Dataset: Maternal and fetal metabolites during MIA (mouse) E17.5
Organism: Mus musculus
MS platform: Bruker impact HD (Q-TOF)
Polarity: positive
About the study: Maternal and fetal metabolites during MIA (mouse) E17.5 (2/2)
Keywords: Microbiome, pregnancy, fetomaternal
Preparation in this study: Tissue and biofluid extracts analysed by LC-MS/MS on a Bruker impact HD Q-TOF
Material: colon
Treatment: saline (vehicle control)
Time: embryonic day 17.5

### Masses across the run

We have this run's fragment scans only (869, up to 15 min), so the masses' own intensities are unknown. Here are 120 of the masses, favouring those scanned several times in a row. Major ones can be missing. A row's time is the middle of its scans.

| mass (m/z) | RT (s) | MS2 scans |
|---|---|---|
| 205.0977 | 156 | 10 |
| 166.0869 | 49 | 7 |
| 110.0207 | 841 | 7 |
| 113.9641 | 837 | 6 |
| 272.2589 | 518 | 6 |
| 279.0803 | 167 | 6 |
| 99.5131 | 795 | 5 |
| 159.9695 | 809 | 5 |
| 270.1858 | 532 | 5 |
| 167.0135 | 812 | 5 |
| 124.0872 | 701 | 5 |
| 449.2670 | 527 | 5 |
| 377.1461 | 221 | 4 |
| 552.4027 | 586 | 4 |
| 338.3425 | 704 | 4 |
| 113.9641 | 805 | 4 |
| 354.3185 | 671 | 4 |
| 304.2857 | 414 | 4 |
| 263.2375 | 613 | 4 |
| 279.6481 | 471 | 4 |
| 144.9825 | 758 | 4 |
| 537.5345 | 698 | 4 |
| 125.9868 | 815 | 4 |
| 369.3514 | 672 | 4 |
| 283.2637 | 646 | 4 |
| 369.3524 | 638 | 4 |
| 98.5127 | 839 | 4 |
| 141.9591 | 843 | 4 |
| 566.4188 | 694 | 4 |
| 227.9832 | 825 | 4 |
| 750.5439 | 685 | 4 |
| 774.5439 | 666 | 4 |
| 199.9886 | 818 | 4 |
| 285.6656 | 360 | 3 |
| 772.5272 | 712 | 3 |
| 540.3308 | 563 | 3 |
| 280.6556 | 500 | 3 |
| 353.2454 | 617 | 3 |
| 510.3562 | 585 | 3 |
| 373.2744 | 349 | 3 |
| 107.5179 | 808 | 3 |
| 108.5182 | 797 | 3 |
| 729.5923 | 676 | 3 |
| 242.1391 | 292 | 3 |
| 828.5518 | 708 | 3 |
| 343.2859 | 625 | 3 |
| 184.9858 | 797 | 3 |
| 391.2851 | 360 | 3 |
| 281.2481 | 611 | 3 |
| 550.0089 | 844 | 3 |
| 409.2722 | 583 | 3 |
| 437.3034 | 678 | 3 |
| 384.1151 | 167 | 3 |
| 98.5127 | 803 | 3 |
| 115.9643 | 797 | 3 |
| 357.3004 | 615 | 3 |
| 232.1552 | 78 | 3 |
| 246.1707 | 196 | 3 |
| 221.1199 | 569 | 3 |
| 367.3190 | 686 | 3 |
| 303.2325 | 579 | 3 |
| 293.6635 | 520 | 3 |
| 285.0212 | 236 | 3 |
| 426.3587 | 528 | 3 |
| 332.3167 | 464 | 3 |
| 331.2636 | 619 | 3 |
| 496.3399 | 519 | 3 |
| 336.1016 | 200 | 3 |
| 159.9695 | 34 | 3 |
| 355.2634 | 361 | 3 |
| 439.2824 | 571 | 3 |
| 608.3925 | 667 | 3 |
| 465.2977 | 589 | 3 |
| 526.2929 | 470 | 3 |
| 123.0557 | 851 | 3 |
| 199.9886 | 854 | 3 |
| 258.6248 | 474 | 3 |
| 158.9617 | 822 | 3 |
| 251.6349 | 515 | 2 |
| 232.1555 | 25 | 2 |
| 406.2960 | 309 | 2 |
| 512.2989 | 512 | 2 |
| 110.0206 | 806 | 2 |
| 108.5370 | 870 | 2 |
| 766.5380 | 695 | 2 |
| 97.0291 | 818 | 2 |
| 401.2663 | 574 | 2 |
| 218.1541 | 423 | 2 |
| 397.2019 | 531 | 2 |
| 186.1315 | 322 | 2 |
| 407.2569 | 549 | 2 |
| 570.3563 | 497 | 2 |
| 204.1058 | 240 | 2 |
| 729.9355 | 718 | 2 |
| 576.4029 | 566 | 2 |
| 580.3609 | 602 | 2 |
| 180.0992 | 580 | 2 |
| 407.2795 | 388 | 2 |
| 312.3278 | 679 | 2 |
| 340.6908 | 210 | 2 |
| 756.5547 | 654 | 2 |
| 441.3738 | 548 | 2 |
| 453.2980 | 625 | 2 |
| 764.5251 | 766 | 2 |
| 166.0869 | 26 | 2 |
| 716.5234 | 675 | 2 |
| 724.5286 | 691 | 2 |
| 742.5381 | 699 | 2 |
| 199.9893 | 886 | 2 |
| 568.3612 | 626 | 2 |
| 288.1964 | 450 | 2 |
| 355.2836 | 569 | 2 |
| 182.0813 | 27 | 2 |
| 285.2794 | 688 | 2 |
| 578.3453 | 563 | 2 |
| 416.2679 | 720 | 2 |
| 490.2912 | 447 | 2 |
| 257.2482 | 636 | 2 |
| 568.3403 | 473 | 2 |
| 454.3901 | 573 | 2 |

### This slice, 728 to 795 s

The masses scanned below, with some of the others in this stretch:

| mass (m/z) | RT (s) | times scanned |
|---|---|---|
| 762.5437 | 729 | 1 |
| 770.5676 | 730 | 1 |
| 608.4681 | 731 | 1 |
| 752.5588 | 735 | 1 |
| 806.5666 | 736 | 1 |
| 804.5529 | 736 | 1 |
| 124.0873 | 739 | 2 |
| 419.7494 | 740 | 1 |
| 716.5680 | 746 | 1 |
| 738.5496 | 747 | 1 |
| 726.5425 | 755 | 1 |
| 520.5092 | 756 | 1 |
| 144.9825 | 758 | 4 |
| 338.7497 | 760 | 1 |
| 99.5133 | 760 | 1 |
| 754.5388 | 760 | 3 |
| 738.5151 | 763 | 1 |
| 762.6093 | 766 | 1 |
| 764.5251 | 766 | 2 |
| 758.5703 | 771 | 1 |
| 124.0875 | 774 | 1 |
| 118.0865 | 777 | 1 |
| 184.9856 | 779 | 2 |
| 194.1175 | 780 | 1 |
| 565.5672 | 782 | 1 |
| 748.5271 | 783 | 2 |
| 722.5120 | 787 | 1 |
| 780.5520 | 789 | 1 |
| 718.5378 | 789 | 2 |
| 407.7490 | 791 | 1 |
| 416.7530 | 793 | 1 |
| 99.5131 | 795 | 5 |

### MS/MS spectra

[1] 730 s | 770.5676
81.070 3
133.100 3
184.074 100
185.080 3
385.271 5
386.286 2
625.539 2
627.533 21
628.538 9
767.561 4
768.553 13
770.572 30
Ion formula probably C43H81NO8P+. Estimated probability 0.88.
Peaks:
770.572 precursor
385.271 C18H42O6P+
184.074 C5H15NO4P+

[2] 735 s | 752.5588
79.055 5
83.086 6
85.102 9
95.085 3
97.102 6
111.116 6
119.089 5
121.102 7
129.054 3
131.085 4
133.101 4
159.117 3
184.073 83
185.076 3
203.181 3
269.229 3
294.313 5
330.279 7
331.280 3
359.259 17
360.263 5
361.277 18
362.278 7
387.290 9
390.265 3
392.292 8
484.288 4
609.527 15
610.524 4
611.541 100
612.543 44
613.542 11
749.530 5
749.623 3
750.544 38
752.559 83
Ion formula probably C43H79NO7P+. Estimated probability 0.55.
Peaks:
752.559 precursor
611.541 C41H71O3+ loss of C2H8NO4P
610.524 C40H68NO3+
392.292 C20H43NO4P+
387.290 C25H39O3+
361.277 C23H37O3+
359.259 C23H35O3+
184.073 C5H15NO4P+
121.102 C9H13+
97.102 C7H13+
85.102 C6H13+
83.086 C6H11+
79.055 C6H7+

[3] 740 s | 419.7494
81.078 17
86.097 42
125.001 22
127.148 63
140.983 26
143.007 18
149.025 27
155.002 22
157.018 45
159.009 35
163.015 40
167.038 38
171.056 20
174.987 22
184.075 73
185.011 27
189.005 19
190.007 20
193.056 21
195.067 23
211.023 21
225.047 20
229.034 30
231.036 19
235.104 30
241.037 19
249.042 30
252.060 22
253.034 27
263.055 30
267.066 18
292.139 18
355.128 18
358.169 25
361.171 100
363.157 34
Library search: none. No formula scored well. Fragments with one fitting formula: 127.148 C9H19+, 86.097 C5H12N+.

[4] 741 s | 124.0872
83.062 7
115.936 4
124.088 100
Ion formula probably C6H10N3+. This scan alone may not settle the call.

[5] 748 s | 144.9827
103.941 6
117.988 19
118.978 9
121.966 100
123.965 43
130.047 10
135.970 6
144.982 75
Likely inorganic or metal-containing ion. Estimated probability 0.80.

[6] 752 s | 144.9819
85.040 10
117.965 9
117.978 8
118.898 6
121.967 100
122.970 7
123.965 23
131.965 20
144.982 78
Likely inorganic or metal-containing ion. Estimated probability 0.80.

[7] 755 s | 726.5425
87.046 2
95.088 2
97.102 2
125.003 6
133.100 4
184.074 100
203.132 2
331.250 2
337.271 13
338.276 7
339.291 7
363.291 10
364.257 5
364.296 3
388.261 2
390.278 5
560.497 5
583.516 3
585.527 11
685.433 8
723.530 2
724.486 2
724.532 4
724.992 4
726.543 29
Ion formula probably C39H78NNaO7P+. Another ion of the same compound would help confirm this. Estimated probability 0.72.
Peaks:
726.543 precursor
363.291 C23H39O3+
339.291 C21H39O3+
337.271 C19H38NaO3+

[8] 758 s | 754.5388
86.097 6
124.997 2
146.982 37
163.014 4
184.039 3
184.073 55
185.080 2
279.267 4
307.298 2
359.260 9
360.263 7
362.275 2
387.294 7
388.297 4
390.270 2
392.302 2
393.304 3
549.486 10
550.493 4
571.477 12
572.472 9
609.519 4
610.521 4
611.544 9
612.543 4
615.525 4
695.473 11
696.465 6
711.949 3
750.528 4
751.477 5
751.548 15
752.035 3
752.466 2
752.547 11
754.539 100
Likely the lipid PC 34:4 (C42H76NO8P, [M+H]+). Estimated probability 0.88.
Peaks:
754.539 precursor
696.465 C38H67NO8P+ loss of C4H10
611.544 C41H71O3+ loss of CH6NO5P
387.294 C28H37N+•
359.260 C23H35O3+
184.073 C5H15NO4P+
184.039 C11H6NO2+
86.097 C5H12N+

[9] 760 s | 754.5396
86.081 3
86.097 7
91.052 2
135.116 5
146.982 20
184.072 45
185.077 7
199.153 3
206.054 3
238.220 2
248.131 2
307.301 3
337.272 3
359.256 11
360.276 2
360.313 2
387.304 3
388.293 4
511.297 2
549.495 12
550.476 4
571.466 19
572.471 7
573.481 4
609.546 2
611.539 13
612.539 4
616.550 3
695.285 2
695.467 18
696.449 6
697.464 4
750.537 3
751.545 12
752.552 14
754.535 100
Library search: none. No formula scored well. Mass differences fit C3H9N to 695.467. Fragments with one fitting formula: 86.097 C5H12N+.

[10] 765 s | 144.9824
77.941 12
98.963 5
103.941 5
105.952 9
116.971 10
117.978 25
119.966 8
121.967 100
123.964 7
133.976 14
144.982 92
Likely inorganic or metal-containing ion. Estimated probability 0.80.

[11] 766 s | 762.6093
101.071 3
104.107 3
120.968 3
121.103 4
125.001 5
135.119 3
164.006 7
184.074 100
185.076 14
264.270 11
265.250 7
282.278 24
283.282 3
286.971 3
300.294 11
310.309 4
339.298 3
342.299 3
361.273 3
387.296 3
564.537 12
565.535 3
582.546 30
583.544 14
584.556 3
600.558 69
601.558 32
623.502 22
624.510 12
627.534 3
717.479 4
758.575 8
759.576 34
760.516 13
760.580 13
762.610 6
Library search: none. No formula scored well. Mass differences fit C6H10O5 to 600.558, C6H12O6 to 582.546.

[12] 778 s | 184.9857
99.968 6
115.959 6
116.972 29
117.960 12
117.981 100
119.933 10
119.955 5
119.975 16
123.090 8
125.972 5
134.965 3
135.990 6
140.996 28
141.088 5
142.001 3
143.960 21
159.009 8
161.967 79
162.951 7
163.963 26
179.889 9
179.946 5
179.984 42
Likely inorganic or metal-containing ion. Estimated probability 0.80.

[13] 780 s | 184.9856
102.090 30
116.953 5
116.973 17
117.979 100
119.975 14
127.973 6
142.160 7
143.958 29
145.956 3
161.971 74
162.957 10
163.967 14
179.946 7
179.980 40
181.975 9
Likely inorganic or metal-containing ion. Estimated probability 0.80.

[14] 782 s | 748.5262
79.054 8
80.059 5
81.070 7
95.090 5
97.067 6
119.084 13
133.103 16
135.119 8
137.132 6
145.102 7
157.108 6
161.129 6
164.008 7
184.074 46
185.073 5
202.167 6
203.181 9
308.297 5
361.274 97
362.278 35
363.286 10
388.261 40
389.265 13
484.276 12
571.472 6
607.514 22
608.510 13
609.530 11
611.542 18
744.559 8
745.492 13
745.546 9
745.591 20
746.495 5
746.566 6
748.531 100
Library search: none. No formula scored well. Fragments with one fitting formula: 161.129 C7H17N2O2+, 145.102 C11H13+, 81.070 C6H9+.

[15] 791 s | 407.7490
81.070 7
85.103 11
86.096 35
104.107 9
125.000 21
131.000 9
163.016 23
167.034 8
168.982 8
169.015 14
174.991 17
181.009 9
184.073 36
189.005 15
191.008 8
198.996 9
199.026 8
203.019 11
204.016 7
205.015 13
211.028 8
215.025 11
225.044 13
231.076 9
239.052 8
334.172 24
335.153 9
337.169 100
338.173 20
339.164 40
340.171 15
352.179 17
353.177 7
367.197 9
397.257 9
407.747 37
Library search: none. No formula scored well. Fragments with one fitting formula: 104.107 C5H14NO+, 81.070 C6H9+.

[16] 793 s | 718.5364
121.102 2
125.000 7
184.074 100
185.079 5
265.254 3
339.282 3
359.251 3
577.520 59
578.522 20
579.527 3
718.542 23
Ion formula probably C39H77NO8P+. Estimated probability 0.81.
Peaks:
718.542 precursor
577.520 C37H69O4+ loss of C2H8NO4P
184.074 C5H15NO4P+
125.000 C2H6O4P+

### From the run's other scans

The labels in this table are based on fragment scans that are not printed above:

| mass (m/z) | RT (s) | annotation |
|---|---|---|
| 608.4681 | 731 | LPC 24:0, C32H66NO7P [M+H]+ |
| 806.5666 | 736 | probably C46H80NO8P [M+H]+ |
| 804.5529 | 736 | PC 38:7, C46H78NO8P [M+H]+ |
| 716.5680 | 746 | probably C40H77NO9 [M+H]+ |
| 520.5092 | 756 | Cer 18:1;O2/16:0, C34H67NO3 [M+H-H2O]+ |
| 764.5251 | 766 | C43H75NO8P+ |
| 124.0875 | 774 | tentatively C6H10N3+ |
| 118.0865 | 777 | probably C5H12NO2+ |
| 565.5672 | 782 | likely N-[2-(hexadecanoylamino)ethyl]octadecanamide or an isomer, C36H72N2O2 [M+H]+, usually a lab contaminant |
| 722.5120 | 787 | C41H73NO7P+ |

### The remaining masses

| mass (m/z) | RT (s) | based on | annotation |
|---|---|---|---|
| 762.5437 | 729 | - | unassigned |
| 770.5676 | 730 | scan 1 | tentatively C43H81NO8P+ |
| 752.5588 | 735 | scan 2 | tentatively C43H79NO7P+ |
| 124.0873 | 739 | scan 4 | tentatively C6H10N3+ |
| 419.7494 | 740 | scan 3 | unassigned |
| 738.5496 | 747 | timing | probably [M+Na]+ of the molecule that gives 716.5680 (C40H77NO9) |
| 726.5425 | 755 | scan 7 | tentatively C39H78NNaO7P+ |
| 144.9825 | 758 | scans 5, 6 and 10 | probably an inorganic or metal-containing ion |
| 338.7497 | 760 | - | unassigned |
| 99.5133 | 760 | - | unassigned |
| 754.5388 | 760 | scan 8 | likely PC 34:4, C42H76NO8P [M+H]+ |
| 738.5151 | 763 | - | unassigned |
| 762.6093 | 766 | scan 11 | unassigned |
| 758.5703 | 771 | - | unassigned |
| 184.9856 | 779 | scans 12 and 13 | probably an inorganic or metal-containing ion |
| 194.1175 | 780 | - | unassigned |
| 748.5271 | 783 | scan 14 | unassigned |
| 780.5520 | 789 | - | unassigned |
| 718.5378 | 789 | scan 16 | tentatively C39H77NO8P+ |
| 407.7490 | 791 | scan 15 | unassigned |
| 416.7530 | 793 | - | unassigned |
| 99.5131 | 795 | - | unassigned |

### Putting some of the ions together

- At 746 s, 2 masses probably come from one molecule, C40H77NO9: 716.5680 [M+H]+ and 738.5496 [M+Na]+.